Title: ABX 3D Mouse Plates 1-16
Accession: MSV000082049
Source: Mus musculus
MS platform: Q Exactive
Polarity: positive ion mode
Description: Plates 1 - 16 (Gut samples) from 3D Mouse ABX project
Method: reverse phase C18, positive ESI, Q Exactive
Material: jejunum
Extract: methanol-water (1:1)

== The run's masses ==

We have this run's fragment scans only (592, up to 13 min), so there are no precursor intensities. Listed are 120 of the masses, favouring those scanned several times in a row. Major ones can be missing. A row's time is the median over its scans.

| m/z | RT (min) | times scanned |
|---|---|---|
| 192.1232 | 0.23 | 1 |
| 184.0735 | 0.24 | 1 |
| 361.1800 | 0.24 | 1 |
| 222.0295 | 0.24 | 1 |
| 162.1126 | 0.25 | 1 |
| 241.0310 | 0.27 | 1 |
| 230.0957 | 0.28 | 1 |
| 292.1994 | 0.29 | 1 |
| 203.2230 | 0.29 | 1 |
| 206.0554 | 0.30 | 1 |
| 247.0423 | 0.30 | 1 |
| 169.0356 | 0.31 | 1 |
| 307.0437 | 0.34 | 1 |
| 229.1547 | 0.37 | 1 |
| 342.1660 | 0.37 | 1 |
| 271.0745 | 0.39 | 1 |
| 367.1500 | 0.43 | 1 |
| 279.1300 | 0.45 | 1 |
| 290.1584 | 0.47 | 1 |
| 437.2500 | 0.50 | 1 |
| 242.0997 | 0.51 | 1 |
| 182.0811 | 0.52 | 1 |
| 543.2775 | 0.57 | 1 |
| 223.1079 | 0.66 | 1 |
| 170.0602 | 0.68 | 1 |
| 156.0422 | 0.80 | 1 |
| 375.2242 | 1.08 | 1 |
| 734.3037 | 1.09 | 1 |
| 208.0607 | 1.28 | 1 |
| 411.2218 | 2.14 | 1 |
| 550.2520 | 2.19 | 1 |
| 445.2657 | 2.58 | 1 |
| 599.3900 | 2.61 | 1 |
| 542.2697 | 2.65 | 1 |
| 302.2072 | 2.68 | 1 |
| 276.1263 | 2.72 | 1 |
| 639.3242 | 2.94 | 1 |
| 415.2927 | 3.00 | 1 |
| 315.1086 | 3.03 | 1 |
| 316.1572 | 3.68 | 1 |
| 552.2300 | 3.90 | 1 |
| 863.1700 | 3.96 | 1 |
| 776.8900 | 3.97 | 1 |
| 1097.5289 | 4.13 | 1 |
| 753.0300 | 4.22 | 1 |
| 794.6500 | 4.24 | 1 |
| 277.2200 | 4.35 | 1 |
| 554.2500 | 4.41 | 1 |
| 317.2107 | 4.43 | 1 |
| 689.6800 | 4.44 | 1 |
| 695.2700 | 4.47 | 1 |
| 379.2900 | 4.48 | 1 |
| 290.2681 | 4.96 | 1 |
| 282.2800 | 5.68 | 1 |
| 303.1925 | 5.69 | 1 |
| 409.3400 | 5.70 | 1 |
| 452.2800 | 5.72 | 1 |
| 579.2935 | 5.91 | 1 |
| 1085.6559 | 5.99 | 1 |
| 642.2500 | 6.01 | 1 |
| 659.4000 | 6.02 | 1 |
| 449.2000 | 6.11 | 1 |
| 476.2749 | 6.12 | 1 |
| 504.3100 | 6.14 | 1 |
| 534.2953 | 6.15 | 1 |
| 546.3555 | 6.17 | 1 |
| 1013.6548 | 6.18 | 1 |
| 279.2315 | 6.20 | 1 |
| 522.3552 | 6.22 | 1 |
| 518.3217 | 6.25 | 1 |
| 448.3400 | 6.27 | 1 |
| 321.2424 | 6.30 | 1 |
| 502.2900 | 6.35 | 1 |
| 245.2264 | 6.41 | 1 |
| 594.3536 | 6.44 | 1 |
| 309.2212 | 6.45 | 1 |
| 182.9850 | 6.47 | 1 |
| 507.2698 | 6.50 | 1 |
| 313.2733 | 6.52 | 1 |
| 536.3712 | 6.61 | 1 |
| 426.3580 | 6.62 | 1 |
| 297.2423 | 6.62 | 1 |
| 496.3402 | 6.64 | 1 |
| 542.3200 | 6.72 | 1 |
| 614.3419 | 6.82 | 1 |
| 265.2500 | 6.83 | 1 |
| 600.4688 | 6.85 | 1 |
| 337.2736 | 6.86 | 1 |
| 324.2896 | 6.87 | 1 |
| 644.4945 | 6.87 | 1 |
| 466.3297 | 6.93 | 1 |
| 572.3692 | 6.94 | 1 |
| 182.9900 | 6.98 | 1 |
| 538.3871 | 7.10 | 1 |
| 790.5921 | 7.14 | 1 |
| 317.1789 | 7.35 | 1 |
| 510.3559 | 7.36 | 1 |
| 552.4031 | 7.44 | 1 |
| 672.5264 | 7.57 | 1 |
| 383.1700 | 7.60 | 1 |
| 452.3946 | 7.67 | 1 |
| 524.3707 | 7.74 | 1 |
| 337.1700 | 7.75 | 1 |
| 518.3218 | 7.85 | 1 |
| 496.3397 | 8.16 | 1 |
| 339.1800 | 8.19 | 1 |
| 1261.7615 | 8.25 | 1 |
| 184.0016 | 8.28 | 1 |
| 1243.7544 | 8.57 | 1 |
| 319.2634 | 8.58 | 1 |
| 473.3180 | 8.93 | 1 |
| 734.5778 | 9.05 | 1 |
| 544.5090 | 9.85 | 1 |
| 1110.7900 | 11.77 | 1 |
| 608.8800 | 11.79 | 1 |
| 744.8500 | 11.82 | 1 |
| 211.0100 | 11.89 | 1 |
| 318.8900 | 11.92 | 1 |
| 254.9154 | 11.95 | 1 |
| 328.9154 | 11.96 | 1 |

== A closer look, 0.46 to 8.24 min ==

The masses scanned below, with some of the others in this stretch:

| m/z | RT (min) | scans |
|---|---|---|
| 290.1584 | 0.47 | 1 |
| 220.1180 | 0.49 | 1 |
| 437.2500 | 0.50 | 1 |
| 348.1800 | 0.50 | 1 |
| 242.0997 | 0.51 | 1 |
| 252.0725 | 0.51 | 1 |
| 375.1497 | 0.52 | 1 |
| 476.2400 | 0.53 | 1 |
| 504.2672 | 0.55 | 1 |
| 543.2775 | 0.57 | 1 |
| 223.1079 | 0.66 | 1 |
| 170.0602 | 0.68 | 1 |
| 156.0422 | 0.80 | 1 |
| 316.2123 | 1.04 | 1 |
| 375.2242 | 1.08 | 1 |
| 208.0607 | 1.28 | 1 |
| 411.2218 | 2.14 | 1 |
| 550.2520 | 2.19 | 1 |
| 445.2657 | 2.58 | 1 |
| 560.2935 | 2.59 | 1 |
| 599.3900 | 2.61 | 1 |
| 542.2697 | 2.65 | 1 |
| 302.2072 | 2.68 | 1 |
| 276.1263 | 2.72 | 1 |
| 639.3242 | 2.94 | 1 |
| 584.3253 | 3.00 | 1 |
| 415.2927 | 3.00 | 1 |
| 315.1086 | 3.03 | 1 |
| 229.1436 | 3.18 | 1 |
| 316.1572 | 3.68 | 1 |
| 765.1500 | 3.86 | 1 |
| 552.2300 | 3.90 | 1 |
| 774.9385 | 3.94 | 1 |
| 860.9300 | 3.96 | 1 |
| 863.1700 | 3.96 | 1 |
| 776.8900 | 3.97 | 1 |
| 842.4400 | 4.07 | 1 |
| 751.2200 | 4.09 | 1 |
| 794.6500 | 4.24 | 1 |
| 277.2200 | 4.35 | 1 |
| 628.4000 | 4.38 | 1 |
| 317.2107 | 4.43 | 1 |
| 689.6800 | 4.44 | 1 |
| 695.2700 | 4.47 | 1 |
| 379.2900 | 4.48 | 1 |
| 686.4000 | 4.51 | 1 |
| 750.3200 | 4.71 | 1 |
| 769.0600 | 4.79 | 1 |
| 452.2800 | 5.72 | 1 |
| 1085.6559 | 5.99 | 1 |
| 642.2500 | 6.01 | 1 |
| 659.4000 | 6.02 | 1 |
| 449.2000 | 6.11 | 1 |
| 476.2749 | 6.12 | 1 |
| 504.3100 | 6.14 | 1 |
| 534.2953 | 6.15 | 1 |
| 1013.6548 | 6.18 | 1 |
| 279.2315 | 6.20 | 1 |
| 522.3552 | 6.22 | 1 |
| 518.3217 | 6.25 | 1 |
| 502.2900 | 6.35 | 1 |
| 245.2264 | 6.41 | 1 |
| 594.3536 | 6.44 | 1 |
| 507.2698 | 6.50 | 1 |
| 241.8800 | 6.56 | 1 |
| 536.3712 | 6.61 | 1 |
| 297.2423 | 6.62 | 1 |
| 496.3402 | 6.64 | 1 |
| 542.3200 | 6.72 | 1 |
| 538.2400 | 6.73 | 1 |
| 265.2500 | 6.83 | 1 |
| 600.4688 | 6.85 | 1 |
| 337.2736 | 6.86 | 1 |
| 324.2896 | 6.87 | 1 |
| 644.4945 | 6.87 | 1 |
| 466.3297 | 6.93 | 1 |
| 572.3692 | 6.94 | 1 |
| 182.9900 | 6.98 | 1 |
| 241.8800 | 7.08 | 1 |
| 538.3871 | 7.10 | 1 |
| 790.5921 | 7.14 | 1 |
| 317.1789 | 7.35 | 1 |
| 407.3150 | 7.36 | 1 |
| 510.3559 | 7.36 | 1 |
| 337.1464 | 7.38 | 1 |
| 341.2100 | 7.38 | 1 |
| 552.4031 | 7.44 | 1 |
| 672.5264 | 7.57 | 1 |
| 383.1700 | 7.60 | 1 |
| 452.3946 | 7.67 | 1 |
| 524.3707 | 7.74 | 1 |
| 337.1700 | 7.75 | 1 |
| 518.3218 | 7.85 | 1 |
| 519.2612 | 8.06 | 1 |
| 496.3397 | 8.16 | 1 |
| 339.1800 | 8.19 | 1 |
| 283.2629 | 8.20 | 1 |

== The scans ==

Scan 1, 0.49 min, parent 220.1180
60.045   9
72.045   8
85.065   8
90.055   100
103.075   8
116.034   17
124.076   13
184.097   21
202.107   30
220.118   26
pantothenic acid, C9H17NO5, [M+H]+, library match (level 2). SMILES CC(C)(CO)C(O)C(=O)NCCC(=O)O. Class: Organooxygen compounds.
Peak assignments:
72.045: C3H6NO+
85.065: C5H9O+
90.055: C3H8NO2+
103.075: C5H11O2+ from *C(O)C(C)(C)CO
116.034: C4H6NO3+ from *C(=O)NCCC(=O)O
124.076: C7H10NO+
184.097: C9H14NO3+ (loss of 2 H2O)
202.107: C9H16NO4+ (loss of H2O)
220.118: precursor

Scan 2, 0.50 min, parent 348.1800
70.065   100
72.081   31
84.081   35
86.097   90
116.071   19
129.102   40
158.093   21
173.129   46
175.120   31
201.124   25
Low-mass fragments fit 173.129 C8H17N2O2+, 158.093 C6H12N3O2+, 129.102 C6H13N2O+, 116.071 C5H10NO2+, 86.097 C5H12N+, 84.081 C5H10N+, 72.081 C4H10N+, 70.065 C4H8N+. Formula: undetermined. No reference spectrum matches.

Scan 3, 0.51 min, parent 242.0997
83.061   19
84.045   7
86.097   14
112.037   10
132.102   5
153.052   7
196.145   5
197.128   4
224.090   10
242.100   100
Elutes with scan 1, and together they fit one molecule, C9H17NO5, as [M+H]+ there and [M+Na]+ here. [M+Na]+ of C9H17NO5, probably pantothenic acid, CC(C)(CO)C(O)C(=O)NCCC(=O)O. (p = 0.88). Likely class: Organooxygen compounds.
Peak assignments:
84.045: C4H6NO+
86.097: C5H12N+
112.037: C3H7NNaO2+
132.102: C6H14NO2+
153.052: C6H10NaO3+ (loss of C3H7NO2)
224.090: C9H15NNaO4+ (loss of H2O)
242.100: precursor
Chance of each structure for C9H17NO5 [M+Na]+:
pantothenic acid, CC(C)(CO)C(O)C(=O)NCCC(=O)O, p=0.88
not listed, p=0.12

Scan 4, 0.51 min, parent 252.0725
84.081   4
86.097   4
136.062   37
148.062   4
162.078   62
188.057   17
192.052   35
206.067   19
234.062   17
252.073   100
Tentatively 2-(9H-purin-6-ylamino)butanedioic acid, O=C(O)CC(Nc1ncnc2[nH]cnc12)C(=O)O (C9H9N5O4, [M+H]+). (p = 0.70). Likely class: Carboxylic acids and derivatives.
Peak assignments:
136.062: C5H6N5+
148.062: C6H6N5+
162.078: C7H8N5+ (loss of C2H2O4)
188.057: C8H6N5O+ (loss of CH2O2 + H2O)
192.052: C7H6N5O2+ (loss of C2H4O2)
206.067: C8H8N5O2+ (loss of CH2O2)
234.062: C9H8N5O3+ (loss of H2O)
252.073: precursor
Chance of each structure for C9H9N5O4 [M+H]+:
2-(9H-purin-6-ylamino)butanedioic acid, O=C(O)CC(Nc1ncnc2[nH]cnc12)C(=O)O, p=0.70
not listed, p=0.30

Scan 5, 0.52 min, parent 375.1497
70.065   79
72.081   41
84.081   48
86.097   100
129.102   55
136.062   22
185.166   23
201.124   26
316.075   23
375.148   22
Low-mass fragments fit 136.062 C5H6N5+, 129.102 C6H13N2O+, 86.097 C5H12N+, 84.081 C5H10N+, 72.081 C4H10N+, 70.065 C4H8N+. Tentative formulas, best first: C18H23N4O3S+, score 0.08. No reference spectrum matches.

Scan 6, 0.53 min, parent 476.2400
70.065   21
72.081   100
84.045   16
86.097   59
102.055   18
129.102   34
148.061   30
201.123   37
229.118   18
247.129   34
Low-mass fragments fit 148.061 C5H10NO4+, 129.102 C6H13N2O+, 102.055 C4H8NO2+, 86.097 C5H12N+, 84.045 C4H6NO+, 72.081 C4H10N+, 70.065 C4H8N+. Tentative formulas, best first: C24H34N3O7+, score 0.10. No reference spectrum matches.

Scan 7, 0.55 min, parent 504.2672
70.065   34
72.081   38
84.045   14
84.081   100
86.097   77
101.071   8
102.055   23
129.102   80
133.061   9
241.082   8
Best ion formula, uncertain: C21H38N5O9+. A better scan would help confirm this. (p = 0.73).
Peak assignments:
70.065: C4H8N+
72.081: C4H10N+
84.045: C4H6NO+
84.081: C5H10N+
86.097: C5H12N+
101.071: C4H9N2O+
102.055: C4H8NO2+
129.102: C6H13N2O+
133.061: C4H9N2O3+
241.082: C10H13N2O5+

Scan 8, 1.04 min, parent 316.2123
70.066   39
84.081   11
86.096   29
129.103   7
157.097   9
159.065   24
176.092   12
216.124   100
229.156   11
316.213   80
Likely formula C16H29NO5 ([M+H]+, ion C16H30NO5+). (p = 0.79).
Peak assignments:
70.066: C4H8N+
84.081: C5H10N+
86.096: C5H12N+
159.065: C7H11O4+
176.092: C7H14NO4+
216.124: C10H18NO4+
316.213: precursor
Chance of each structure for C16H29NO5 [M+H]+:
COC(=O)CCC(=O)OCCN1C(C)(C)CC(O)CC1(C)C, p=0.54
C=C(CC(=O)OC)OOCCN1C(C)(C)CC(O)CC1(C)C, p=0.04
not listed, p=0.42

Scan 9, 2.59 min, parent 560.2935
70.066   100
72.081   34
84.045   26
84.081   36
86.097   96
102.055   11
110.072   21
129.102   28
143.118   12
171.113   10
Ion formula C24H42N5O10+; adduct and structure open. A better scan would help confirm this. (p = 0.96).
Peak assignments:
70.066: C4H8N+
72.081: C4H10N+
84.045: C4H6NO+
84.081: C5H10N+
86.097: C5H12N+
102.055: C4H8NO2+
110.072: C5H8N3+
129.102: C6H13N2O+
143.118: C7H15N2O+
171.113: C8H15N2O2+

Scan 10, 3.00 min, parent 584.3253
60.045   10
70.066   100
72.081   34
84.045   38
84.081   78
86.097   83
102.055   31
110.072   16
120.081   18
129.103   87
Low-mass fragments fit 129.103 C6H13N2O+, 120.081 C8H10N+, 110.072 C5H8N3+, 102.055 C4H8NO2+, 86.097 C5H12N+, 84.081 C5H10N+, 84.045 C4H6NO+, 72.081 C4H10N+, 70.066 C4H8N+, 60.045 C2H6NO+. Formula: undetermined. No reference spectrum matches.

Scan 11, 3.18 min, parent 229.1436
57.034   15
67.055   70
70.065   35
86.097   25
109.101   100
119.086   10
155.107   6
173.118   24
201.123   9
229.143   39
Low-mass fragments fit 173.118 C9H17O3+, 155.107 C9H15O2+, 109.101 C8H13+, 86.097 C5H12N+, 70.065 C4H8N+, 67.055 C5H7+, 57.034 C3H5O+. Formula: undetermined. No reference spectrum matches.

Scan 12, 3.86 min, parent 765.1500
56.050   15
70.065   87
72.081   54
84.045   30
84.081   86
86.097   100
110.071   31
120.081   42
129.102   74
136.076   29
Low-mass fragments fit 136.076 C8H10NO+, 129.102 C6H13N2O+, 120.081 C8H10N+, 110.071 C5H8N3+, 86.097 C5H12N+, 84.081 C5H10N+, 84.045 C4H6NO+, 72.081 C4H10N+, 70.065 C4H8N+, 56.050 C3H6N+. Formula: undetermined. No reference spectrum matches.

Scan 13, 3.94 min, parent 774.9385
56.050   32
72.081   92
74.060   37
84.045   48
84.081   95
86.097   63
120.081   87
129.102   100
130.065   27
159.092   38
Low-mass fragments fit 159.092 C10H11N2+, 130.065 C9H8N+, 129.102 C6H13N2O+, 120.081 C8H10N+, 86.097 C5H12N+, 84.081 C5H10N+, 84.045 C4H6NO+, 74.060 C3H8NO+, 72.081 C4H10N+, 56.050 C3H6N+. Formula: undetermined. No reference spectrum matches.

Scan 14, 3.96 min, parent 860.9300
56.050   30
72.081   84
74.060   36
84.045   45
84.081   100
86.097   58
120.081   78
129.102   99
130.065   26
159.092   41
Low-mass fragments fit 159.092 C10H11N2+, 130.065 C9H8N+, 129.102 C6H13N2O+, 120.081 C8H10N+, 86.097 C5H12N+, 84.081 C5H10N+, 84.045 C4H6NO+, 74.060 C3H8NO+, 72.081 C4H10N+, 56.050 C3H6N+. Formula: undetermined. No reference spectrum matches.

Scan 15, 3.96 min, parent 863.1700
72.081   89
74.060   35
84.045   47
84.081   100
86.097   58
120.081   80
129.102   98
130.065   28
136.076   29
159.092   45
Low-mass fragments fit 159.092 C10H11N2+, 136.076 C8H10NO+, 130.065 C9H8N+, 129.102 C6H13N2O+, 120.081 C8H10N+, 86.097 C5H12N+, 84.081 C5H10N+, 84.045 C4H6NO+, 74.060 C3H8NO+, 72.081 C4H10N+. Formula: undetermined. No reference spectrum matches.

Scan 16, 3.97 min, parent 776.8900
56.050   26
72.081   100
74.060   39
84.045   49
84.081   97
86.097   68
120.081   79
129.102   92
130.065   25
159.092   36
Low-mass fragments fit 159.092 C10H11N2+, 130.065 C9H8N+, 129.102 C6H13N2O+, 120.081 C8H10N+, 86.097 C5H12N+, 84.081 C5H10N+, 84.045 C4H6NO+, 74.060 C3H8NO+, 72.081 C4H10N+, 56.050 C3H6N+. Formula: undetermined. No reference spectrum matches.

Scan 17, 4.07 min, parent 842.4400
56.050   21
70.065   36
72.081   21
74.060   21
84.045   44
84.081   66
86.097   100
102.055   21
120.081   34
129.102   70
Low-mass fragments fit 129.102 C6H13N2O+, 120.081 C8H10N+, 102.055 C4H8NO2+, 86.097 C5H12N+, 84.081 C5H10N+, 84.045 C4H6NO+, 74.060 C3H8NO+, 72.081 C4H10N+, 70.065 C4H8N+, 56.050 C3H6N+. Formula: undetermined. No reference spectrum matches.

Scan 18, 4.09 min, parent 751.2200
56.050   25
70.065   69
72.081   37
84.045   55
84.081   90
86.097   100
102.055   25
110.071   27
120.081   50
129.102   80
Low-mass fragments fit 129.102 C6H13N2O+, 120.081 C8H10N+, 110.071 C5H8N3+, 102.055 C4H8NO2+, 86.097 C5H12N+, 84.081 C5H10N+, 84.045 C4H6NO+, 72.081 C4H10N+, 70.065 C4H8N+, 56.050 C3H6N+. Formula: undetermined. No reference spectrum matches.

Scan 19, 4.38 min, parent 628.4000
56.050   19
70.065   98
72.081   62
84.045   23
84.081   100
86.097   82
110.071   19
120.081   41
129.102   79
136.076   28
Low-mass fragments fit 136.076 C8H10NO+, 129.102 C6H13N2O+, 120.081 C8H10N+, 110.071 C5H8N3+, 86.097 C5H12N+, 84.081 C5H10N+, 84.045 C4H6NO+, 72.081 C4H10N+, 70.065 C4H8N+, 56.050 C3H6N+. Formula: undetermined. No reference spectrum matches.

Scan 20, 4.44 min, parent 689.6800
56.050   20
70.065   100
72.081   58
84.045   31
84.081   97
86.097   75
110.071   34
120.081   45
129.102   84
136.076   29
Low-mass fragments fit 136.076 C8H10NO+, 129.102 C6H13N2O+, 120.081 C8H10N+, 110.071 C5H8N3+, 86.097 C5H12N+, 84.081 C5H10N+, 84.045 C4H6NO+, 72.081 C4H10N+, 70.065 C4H8N+, 56.050 C3H6N+. Formula: undetermined. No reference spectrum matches.

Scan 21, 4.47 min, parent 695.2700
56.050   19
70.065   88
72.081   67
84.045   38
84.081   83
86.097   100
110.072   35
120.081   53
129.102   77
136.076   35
Low-mass fragments fit 136.076 C8H10NO+, 129.102 C6H13N2O+, 120.081 C8H10N+, 110.072 C5H8N3+, 86.097 C5H12N+, 84.081 C5H10N+, 84.045 C4H6NO+, 72.081 C4H10N+, 70.065 C4H8N+, 56.050 C3H6N+. Tentative formulas, best first: C30H43N6O11S+, score 0.11. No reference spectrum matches.

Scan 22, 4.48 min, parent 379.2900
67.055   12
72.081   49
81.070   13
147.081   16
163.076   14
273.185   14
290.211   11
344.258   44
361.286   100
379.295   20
Low-mass fragments fit 81.070 C6H9+, 72.081 C4H10N+, 67.055 C5H7+. Formula: undetermined. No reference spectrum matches.

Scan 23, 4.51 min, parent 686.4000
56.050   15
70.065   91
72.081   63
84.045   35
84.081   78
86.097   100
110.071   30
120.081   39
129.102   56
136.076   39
Low-mass fragments fit 136.076 C8H10NO+, 129.102 C6H13N2O+, 120.081 C8H10N+, 110.071 C5H8N3+, 86.097 C5H12N+, 84.081 C5H10N+, 84.045 C4H6NO+, 72.081 C4H10N+, 70.065 C4H8N+, 56.050 C3H6N+. Formula: undetermined. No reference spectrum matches.

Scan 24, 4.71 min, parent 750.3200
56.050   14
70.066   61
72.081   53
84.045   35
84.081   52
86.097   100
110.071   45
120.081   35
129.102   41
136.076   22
Low-mass fragments fit 136.076 C8H10NO+, 129.102 C6H13N2O+, 120.081 C8H10N+, 110.071 C5H8N3+, 86.097 C5H12N+, 84.081 C5H10N+, 84.045 C4H6NO+, 72.081 C4H10N+, 70.066 C4H8N+, 56.050 C3H6N+. Formula: undetermined. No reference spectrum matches.

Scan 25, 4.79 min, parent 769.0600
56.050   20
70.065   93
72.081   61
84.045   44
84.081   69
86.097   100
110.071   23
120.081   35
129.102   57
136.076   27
Low-mass fragments fit 136.076 C8H10NO+, 129.102 C6H13N2O+, 120.081 C8H10N+, 110.071 C5H8N3+, 86.097 C5H12N+, 84.081 C5H10N+, 84.045 C4H6NO+, 72.081 C4H10N+, 70.065 C4H8N+, 56.050 C3H6N+. Formula: undetermined. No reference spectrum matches.

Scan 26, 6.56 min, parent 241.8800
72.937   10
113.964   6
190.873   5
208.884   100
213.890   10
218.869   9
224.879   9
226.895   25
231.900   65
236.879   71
Likely inorganic or metal-containing ion. (p = 0.80)

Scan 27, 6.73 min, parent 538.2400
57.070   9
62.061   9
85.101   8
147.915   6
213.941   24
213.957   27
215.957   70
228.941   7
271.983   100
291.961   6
Low-mass fragments fit 85.101 C6H13+, 62.061 C2H8NO+, 57.070 C4H9+. Formula: undetermined. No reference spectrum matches.

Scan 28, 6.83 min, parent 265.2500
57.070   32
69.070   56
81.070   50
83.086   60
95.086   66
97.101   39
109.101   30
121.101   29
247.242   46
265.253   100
Low-mass fragments fit 57.070 C4H9+. Tentative formulas, best first: C16H34NaO+, score 0.26. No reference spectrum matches.

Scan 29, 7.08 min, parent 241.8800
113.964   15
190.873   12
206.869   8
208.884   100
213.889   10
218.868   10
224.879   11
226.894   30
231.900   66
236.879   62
Likely inorganic or metal-containing ion. (p = 0.80)

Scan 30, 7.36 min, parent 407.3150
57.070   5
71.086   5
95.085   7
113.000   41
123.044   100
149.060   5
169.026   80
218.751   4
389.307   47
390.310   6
Best ion formula, uncertain: C25H43O4+. A better scan would help confirm this.

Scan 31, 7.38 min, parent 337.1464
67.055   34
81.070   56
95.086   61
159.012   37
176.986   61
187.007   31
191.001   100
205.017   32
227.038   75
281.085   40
Precursor loses C4H8 to 281.085. Low-mass fragments fit 95.086 C7H11+, 81.070 C6H9+, 67.055 C5H7+. Formula: undetermined. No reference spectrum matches.

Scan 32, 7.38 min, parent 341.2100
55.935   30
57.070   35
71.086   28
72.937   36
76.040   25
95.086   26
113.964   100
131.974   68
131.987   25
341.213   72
Low-mass fragments fit 95.086 C7H11+, 76.040 C2H6NO2+, 71.086 C5H11+, 57.070 C4H9+. Formula: undetermined. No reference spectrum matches.

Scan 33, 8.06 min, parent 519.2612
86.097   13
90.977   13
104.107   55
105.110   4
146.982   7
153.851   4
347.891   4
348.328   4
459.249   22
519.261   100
Low-mass fragments fit 104.107 C5H14NO+, 86.097 C5H12N+. Formula: undetermined. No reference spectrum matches.

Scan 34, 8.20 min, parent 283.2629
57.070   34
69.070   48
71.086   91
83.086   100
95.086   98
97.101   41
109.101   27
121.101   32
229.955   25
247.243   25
Likely formula C18H34O2 ([M+H]+, ion C18H35O2+). (p = 0.76).
Peak assignments:
57.070: C4H9+
69.070: C5H9+
71.086: C5H11+
83.086: C6H11+
95.086: C7H11+
97.101: C7H13+
109.101: C8H13+
121.101: C9H13+
247.243: C18H31+ (loss of 2 H2O)

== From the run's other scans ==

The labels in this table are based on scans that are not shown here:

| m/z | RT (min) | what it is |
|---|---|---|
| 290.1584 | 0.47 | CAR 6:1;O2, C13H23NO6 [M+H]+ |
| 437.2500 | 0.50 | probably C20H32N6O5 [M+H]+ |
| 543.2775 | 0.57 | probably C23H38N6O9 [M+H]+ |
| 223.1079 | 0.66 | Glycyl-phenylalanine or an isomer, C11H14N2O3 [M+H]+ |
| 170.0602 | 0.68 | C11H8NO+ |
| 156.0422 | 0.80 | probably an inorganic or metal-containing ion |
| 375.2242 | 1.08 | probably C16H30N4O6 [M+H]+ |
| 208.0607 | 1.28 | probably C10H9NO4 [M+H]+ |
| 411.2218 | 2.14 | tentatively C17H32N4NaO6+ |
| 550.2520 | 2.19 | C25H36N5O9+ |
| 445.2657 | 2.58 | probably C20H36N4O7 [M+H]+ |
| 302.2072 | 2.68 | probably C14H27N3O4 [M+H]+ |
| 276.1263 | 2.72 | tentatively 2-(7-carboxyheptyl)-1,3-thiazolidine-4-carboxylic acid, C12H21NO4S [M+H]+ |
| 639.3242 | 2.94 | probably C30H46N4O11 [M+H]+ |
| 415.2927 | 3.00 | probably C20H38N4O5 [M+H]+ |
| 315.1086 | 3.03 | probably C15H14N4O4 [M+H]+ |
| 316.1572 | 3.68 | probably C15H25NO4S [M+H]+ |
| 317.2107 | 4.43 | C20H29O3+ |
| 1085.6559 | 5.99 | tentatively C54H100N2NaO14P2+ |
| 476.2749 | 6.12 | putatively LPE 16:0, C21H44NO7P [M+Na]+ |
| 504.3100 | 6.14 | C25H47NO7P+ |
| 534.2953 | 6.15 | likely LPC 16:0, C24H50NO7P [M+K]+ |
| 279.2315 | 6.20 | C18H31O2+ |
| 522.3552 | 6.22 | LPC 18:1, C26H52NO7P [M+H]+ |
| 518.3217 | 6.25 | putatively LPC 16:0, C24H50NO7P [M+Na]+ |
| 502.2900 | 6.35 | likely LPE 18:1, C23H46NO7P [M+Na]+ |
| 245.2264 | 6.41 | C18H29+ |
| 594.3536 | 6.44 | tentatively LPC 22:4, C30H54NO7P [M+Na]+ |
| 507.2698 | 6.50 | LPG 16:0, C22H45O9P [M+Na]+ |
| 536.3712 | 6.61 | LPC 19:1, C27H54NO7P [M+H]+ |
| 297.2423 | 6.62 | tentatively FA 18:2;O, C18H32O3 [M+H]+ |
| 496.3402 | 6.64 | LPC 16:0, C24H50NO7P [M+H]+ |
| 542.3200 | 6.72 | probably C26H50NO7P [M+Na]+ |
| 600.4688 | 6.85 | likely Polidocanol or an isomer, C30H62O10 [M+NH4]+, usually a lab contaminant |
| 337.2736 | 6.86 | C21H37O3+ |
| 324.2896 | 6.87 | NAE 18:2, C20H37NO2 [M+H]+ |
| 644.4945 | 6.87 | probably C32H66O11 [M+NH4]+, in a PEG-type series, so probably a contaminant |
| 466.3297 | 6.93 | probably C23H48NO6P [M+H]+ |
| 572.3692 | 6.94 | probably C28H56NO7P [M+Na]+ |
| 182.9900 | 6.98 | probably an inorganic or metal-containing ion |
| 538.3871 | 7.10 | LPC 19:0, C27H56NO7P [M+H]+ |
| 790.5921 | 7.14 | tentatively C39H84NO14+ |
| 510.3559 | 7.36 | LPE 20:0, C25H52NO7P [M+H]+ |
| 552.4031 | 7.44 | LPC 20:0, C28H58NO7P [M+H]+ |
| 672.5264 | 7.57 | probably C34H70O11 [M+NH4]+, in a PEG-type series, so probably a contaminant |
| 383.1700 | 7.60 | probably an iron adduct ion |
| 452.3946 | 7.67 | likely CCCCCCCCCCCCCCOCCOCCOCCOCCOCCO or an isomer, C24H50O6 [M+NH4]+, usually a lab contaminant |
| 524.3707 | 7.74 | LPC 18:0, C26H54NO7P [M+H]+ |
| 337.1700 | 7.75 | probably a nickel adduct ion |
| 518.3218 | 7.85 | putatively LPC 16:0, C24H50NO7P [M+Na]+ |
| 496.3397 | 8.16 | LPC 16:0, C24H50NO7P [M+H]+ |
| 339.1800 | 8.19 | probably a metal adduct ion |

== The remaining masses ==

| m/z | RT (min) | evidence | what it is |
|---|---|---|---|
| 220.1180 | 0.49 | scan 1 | putatively pantothenic acid, C9H17NO5 [M+H]+ |
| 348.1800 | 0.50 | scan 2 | unassigned |
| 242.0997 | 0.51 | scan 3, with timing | probably [M+Na]+ of the molecule that gives 220.1180 (putatively pantothenic acid) |
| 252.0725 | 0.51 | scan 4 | tentatively 2-(9H-purin-6-ylamino)butanedioic acid, C9H9N5O4 [M+H]+ |
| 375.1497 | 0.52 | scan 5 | unassigned |
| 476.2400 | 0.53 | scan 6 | unassigned |
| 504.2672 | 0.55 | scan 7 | tentatively C21H38N5O9+ |
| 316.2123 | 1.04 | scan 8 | probably C16H29NO5 [M+H]+ |
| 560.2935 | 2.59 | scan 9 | probably C24H42N5O10+ |
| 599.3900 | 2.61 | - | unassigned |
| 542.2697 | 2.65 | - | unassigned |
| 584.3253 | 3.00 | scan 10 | unassigned |
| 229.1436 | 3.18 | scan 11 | unassigned |
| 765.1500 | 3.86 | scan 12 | unassigned |
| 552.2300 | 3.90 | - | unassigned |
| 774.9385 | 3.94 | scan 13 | unassigned |
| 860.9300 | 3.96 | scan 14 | unassigned |
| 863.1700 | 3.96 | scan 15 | unassigned |
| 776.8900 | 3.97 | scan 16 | unassigned |
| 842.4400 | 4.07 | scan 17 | unassigned |
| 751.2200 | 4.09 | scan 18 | unassigned |
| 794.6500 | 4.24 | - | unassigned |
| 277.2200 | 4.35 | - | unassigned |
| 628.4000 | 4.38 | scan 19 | unassigned |
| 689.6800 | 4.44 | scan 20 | unassigned |
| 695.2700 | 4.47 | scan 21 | unassigned |
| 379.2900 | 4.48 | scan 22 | unassigned |
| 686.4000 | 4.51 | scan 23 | unassigned |
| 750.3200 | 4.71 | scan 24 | unassigned |
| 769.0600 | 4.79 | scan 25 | unassigned |
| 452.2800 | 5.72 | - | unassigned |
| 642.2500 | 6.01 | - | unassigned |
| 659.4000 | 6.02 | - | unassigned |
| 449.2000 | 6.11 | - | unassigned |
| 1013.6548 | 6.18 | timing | probably [2M+Na]+ of the molecule that gives 518.3217 (putatively LPC 16:0) |
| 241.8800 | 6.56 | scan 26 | probably an inorganic or metal-containing ion |
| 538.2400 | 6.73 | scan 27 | unassigned |
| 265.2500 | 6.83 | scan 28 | unassigned |
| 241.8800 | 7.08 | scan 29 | probably an inorganic or metal-containing ion |
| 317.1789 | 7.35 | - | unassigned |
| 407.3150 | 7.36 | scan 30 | tentatively C25H43O4+ |
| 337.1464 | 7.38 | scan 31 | unassigned |
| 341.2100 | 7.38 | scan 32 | unassigned |
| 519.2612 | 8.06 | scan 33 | unassigned |
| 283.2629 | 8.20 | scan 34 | probably C18H34O2 [M+H]+ |

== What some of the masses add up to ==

- At 0.49 min, 2 masses probably come from one molecule, putatively pantothenic acid (C9H17NO5): 220.1180 [M+H]+ and 242.0997 [M+Na]+.
- At 6.25 min, 2 masses probably come from one molecule, putatively LPC 16:0 (C24H50NO7P): 518.3217 [M+Na]+ and 1013.6548 [2M+Na]+.